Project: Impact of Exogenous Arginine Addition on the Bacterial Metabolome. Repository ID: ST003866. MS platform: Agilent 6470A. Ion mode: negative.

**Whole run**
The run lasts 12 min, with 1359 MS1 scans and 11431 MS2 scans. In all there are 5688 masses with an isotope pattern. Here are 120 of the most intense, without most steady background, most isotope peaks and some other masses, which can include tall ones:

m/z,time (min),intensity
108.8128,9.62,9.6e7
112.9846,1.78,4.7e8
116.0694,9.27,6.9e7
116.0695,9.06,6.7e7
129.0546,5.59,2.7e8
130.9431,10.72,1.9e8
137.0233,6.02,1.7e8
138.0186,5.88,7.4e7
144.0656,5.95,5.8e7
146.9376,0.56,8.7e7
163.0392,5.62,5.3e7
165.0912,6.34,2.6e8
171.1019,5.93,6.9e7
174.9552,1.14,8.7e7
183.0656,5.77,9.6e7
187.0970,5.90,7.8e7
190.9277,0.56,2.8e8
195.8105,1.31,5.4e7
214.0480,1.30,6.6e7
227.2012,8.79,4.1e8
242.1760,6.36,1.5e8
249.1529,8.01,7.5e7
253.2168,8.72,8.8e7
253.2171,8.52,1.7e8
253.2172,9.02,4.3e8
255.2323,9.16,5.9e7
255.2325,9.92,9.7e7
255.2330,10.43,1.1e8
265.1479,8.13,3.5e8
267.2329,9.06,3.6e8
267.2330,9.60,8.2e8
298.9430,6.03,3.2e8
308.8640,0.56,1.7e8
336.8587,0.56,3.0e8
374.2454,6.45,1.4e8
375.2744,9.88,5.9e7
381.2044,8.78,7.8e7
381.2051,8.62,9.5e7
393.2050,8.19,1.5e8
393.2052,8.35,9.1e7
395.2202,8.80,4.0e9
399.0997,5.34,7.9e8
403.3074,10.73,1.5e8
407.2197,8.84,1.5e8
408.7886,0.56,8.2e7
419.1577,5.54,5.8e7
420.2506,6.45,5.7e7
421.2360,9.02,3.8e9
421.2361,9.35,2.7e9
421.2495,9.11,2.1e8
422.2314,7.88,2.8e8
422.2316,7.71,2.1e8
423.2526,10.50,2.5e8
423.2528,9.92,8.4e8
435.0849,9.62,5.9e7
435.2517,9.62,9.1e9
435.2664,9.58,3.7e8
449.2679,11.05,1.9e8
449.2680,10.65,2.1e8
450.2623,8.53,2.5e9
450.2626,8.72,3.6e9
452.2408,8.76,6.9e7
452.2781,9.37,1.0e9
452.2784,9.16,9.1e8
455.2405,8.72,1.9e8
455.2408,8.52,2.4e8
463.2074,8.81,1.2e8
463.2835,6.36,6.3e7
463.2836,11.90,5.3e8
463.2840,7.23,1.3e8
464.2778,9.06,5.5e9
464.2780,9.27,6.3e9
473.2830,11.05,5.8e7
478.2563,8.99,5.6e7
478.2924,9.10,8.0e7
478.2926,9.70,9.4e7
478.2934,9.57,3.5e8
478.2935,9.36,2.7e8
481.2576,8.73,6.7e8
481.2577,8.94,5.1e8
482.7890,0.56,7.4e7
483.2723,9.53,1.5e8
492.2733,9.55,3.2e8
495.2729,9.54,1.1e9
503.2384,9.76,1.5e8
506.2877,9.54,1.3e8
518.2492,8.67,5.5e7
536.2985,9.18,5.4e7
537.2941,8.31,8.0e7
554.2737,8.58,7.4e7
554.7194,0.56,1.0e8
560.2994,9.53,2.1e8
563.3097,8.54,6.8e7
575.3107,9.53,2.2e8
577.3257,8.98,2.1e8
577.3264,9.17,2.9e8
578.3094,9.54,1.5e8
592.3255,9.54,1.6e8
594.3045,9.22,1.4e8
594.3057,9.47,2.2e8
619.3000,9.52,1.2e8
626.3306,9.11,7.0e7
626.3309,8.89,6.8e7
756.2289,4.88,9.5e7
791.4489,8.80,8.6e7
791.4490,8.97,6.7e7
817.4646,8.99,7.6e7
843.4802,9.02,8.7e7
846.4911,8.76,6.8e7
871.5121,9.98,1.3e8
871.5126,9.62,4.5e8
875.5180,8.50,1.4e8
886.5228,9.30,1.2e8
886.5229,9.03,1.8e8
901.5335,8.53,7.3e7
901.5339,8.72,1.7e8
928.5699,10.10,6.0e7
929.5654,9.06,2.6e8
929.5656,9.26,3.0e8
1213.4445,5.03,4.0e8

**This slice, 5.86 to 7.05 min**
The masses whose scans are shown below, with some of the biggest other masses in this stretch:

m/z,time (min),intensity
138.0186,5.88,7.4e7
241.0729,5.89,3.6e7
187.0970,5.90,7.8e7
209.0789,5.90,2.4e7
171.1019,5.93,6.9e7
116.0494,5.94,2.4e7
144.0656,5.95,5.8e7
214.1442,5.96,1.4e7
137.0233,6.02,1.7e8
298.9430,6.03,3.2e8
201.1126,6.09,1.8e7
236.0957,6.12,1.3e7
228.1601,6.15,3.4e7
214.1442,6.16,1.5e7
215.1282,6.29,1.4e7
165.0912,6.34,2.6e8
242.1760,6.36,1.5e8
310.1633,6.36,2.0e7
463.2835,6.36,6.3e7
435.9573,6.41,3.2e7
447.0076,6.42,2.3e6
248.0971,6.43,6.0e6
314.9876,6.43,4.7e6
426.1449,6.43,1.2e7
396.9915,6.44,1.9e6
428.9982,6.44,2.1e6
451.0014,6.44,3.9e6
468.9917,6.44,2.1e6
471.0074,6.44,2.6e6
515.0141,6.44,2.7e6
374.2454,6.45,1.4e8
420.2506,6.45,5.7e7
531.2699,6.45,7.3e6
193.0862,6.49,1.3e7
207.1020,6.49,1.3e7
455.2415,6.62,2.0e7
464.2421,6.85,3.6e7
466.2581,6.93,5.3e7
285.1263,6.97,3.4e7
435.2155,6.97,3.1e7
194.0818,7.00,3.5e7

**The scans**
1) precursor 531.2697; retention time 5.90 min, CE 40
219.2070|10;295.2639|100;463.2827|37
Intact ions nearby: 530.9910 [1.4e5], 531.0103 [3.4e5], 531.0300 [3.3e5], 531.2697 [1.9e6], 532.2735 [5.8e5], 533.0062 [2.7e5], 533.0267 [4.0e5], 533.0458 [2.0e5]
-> Tentative composition C24H45NaO9P-. This ion alone may not settle the call. (p = 0.61).
Peaks:
  463.2827 C23H44O7P- (CHNaO2 lost)
  295.2639 C19H35O2-

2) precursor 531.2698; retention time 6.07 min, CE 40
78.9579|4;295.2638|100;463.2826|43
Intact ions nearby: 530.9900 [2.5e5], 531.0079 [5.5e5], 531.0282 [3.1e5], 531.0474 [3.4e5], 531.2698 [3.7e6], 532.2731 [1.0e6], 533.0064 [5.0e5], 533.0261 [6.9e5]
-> Likely formula C23H45O7P ([M-H+HCOONa]-, ion C24H45NaO9P-). This ion alone may not settle the call. (p = 0.72).
Peaks:
  463.2826 C23H44O7P- (CHNaO2 lost)
  295.2638 C19H35O2-
  78.9579 O3P-

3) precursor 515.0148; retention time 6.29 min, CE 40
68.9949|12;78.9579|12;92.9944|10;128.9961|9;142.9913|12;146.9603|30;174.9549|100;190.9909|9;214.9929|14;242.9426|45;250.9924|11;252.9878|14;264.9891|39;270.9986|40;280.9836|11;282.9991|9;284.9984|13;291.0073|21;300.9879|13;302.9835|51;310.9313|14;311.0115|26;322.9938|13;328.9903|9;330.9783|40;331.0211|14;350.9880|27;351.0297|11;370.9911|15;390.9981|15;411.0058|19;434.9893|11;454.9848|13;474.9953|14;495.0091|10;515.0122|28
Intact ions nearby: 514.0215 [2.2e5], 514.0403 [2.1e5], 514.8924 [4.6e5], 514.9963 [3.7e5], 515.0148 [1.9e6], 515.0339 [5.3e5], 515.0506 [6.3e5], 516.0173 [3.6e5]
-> Likely inorganic or metal-containing ion. A better scan would help confirm this. (p = 0.78) The spectrum may be mixed.

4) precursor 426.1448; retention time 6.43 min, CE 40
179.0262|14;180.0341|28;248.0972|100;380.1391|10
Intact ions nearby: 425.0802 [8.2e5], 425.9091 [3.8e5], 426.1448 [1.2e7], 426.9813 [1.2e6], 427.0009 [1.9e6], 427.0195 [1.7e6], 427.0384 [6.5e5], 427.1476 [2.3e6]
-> Composition C17H24N5O6S-; not identified further. (p = 0.96).
Peaks:
  380.1391 C16H22N5O4S- (CH2O2 lost)
  180.0341 C6H6N5S-

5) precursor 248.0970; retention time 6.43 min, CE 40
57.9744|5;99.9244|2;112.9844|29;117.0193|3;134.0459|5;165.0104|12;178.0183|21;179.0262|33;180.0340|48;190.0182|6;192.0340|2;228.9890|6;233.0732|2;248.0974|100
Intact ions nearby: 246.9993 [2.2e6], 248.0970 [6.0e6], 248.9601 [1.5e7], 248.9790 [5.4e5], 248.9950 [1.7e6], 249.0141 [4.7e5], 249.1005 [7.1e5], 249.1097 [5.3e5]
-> Appears at about the same time as scan 4, which has this ion among its fragments, so it may be a piece formed before the scan. Without that clue: Likely formula C11H15N5S ([M-H]-, ion C11H14N5S-). (p = 0.98). Likely class: Imidazopyrimidines.
Peaks:
  248.0974 C11H14N5S- (precursor)
  192.0340 C7H6N5S- (C4H8 lost)
  190.0182 C7H4N5S- (C4H10 lost)
  180.0340 C6H6N5S- (C5H8 lost)
  179.0262 C6H5N5S-•
  178.0183 C6H4N5S- (C5H10 lost)
  165.0104 C5H3N5S-•
  134.0459 C5H4N5-
  57.9744 CNS-
Ranked candidates for C11H15N5S [M-H]-:
  N-(3-methylbut-2-enyl)-2-methylsulfanyl-7H-purin-6-amine, CSc1nc(NCC=C(C)C)c2[nH]cnc2n1: 43%
  N-(3-methylbut-2-enyl)-8-methylsulfanyl-7H-purin-6-amine, CSc1nc2ncnc(NCC=C(C)C)c2[nH]1: 9%
  something else: 48%

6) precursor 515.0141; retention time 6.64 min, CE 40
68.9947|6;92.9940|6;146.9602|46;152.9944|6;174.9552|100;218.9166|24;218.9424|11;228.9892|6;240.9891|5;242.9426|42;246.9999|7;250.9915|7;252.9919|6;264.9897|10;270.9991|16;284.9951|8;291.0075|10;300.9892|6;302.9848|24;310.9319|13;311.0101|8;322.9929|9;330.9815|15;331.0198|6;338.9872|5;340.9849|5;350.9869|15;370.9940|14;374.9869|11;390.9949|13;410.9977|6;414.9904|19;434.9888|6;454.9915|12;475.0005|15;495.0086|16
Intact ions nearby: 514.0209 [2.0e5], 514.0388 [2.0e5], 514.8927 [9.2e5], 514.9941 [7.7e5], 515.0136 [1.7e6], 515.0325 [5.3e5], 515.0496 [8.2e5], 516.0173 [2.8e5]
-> Likely inorganic or metal-containing ion. A better scan would help confirm this. (p = 0.78) The spectrum may be mixed.

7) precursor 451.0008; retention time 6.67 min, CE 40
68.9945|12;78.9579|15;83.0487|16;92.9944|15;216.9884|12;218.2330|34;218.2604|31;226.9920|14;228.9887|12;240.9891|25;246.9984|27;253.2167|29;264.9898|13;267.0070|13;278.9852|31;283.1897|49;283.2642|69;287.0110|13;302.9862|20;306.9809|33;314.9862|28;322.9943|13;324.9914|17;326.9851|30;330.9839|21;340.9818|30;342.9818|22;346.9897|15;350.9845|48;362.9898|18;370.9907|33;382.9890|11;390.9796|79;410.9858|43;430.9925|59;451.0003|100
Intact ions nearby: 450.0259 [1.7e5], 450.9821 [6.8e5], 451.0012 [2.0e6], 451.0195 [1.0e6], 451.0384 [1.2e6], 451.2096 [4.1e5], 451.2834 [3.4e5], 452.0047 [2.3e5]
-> Precursor loses HF to 430.9925, C2H4O2 to 390.9796. No formula scored well. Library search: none. The spectrum may be mixed.

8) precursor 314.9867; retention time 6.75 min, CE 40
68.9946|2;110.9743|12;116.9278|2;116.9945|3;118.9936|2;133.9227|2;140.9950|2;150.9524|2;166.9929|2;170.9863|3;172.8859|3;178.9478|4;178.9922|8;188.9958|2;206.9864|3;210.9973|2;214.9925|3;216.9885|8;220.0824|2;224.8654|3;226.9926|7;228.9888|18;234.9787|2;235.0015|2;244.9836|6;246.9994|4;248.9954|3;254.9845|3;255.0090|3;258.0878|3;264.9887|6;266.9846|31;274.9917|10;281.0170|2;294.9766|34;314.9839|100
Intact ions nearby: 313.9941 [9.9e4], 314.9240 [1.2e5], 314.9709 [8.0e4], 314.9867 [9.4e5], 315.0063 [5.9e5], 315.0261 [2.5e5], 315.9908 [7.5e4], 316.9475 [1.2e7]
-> Tentative composition C18H4O4P-. May be an in-source fragment. The spectrum may be mixed.

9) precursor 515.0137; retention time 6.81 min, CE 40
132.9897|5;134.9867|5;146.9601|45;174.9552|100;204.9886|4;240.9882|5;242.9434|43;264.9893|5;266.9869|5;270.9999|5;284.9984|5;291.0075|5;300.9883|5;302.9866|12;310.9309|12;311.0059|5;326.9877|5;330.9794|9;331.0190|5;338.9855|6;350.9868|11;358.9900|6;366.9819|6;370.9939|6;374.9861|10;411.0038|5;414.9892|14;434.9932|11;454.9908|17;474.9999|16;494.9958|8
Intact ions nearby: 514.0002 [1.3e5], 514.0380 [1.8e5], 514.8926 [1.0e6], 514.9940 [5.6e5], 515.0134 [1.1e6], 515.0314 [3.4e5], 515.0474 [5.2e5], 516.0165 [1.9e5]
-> Likely inorganic or metal-containing ion. A better scan would help confirm this. (p = 0.78) The spectrum may be mixed.

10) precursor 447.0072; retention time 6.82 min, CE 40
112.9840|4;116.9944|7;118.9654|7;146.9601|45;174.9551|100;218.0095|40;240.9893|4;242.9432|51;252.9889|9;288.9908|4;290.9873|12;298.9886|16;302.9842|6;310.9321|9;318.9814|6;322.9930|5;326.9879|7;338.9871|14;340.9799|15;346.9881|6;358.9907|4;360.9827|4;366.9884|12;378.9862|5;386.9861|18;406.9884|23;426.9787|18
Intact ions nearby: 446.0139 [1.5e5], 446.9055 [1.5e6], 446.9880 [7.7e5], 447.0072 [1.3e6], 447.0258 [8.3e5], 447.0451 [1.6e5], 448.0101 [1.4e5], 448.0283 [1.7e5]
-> Likely inorganic or metal-containing ion. A better scan would help confirm this. (p = 0.78) The spectrum may be mixed.

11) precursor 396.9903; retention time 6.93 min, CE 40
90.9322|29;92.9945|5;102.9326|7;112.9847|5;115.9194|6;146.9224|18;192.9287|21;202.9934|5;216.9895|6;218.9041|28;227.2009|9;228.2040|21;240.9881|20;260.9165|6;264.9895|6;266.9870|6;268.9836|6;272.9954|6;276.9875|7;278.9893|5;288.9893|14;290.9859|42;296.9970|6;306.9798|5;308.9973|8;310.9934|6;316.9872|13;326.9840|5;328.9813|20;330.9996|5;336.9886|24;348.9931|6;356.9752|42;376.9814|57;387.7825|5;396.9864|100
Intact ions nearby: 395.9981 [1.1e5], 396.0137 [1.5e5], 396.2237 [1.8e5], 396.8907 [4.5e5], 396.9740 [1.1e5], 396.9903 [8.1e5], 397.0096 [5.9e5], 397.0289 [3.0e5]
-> Likely inorganic or metal-containing ion. A better scan would help confirm this. (p = 0.78) The spectrum may be mixed.

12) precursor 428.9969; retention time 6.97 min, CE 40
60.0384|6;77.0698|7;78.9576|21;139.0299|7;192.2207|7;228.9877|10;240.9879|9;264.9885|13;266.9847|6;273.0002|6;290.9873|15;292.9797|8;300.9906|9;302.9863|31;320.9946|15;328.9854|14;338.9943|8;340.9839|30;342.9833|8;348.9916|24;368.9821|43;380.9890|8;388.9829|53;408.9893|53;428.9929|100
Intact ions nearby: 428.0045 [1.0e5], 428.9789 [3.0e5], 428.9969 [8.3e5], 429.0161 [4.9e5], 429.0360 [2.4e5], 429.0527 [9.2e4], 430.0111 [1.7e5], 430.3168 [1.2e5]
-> Likely inorganic or metal-containing ion. A better scan would help confirm this. (p = 0.75) The spectrum may be mixed.

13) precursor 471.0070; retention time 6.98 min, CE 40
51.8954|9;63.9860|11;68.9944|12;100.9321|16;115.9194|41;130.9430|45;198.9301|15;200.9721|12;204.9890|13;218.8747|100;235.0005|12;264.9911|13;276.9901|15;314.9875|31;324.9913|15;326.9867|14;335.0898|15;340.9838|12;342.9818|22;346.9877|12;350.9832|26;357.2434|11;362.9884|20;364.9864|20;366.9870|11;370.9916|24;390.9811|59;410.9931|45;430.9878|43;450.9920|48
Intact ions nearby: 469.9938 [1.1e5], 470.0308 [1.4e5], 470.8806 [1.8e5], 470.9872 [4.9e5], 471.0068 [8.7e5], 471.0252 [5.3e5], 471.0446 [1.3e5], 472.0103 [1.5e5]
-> Likely inorganic or metal-containing ion. A better scan would help confirm this. (p = 0.78) The spectrum may be mixed.

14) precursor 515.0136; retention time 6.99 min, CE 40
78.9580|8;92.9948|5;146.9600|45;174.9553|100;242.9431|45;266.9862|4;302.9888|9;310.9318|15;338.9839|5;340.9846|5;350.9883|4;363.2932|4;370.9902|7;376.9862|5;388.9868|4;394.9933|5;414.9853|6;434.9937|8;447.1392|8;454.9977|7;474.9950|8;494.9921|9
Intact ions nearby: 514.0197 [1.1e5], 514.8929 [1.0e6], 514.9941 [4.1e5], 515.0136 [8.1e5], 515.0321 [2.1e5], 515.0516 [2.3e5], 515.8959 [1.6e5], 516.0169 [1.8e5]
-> Likely inorganic or metal-containing ion. A better scan would help confirm this. (p = 0.78) The spectrum may be mixed.

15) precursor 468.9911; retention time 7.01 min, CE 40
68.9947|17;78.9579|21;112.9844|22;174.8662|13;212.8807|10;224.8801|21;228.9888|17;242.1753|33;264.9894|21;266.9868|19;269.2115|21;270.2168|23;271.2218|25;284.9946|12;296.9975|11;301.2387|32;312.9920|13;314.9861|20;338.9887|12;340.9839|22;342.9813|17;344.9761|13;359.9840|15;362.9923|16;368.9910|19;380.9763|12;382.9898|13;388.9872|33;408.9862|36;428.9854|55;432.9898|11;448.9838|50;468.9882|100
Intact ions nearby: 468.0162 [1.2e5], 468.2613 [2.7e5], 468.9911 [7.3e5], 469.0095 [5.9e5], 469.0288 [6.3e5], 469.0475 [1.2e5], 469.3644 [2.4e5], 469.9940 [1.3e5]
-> Precursor loses HF to 448.9838. No formula scored well. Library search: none. The spectrum may be mixed.

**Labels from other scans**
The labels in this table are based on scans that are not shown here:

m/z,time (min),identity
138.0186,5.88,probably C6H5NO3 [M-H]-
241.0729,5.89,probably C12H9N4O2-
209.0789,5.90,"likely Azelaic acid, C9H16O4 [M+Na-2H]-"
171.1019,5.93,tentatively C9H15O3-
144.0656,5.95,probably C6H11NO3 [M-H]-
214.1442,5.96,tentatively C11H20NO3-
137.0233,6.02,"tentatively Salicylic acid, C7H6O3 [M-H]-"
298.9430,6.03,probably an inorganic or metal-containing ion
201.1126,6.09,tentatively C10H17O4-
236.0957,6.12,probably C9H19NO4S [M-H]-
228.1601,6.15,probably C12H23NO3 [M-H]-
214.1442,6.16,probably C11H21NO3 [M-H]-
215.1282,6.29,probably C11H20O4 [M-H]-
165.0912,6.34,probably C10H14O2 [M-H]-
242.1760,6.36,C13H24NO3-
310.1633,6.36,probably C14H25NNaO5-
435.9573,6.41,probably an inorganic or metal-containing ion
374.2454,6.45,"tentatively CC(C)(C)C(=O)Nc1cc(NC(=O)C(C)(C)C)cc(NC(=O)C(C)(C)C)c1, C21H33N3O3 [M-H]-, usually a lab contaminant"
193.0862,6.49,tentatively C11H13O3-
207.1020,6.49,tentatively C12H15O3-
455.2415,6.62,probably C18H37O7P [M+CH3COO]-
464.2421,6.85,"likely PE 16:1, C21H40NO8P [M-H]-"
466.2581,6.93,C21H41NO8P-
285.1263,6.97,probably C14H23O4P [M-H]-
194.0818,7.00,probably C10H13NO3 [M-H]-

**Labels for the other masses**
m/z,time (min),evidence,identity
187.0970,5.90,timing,probably [M-H]- of the molecule that gives 209.0789 (likely Azelaic acid)
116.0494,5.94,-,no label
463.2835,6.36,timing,probably [M-H]- of the molecule that gives 531.2699 (C23H45O7P)
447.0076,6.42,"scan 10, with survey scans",probably an isotope peak of 445.0108
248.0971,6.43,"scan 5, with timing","C11H14N5S-, probably an in-source fragment of the molecule that gives 426.1449 (C17H24N5O6S-)"
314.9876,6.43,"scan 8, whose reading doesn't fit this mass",no label
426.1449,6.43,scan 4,C17H24N5O6S-
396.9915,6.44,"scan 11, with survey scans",probably an isotope peak of 394.9946
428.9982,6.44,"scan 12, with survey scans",probably an isotope peak of 427.0016
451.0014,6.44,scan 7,no label
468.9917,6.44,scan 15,no label
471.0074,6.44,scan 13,probably an inorganic or metal-containing ion
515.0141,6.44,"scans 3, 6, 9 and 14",probably an inorganic or metal-containing ion
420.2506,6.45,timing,"probably [M+HCOO]- of the molecule that gives 374.2454 (C21H33N3O3), usually a lab contaminant"
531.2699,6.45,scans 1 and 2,probably C23H45O7P [M-H+HCOONa]-
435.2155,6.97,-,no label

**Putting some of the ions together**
- At 5.90 min, 2 masses probably come from one molecule, likely Azelaic acid (C9H16O4): 209.0789 [M+Na-2H]- and 187.0970 [M-H]-.
- At 6.45 min, 2 masses probably come from one molecule, tentatively CC(C)(C)C(=O)Nc1cc(NC(=O)C(C)(C)C)cc(NC(=O)C(C)(C)C)c1 (C21H33N3O3), usually a lab contaminant: 374.2454 [M-H]- and 420.2506 [M+HCOO]-.
- At 6.45 min, 2 masses probably come from one molecule, C23H45O7P: 531.2699 [M-H+HCOONa]- and 463.2835 [M-H]-.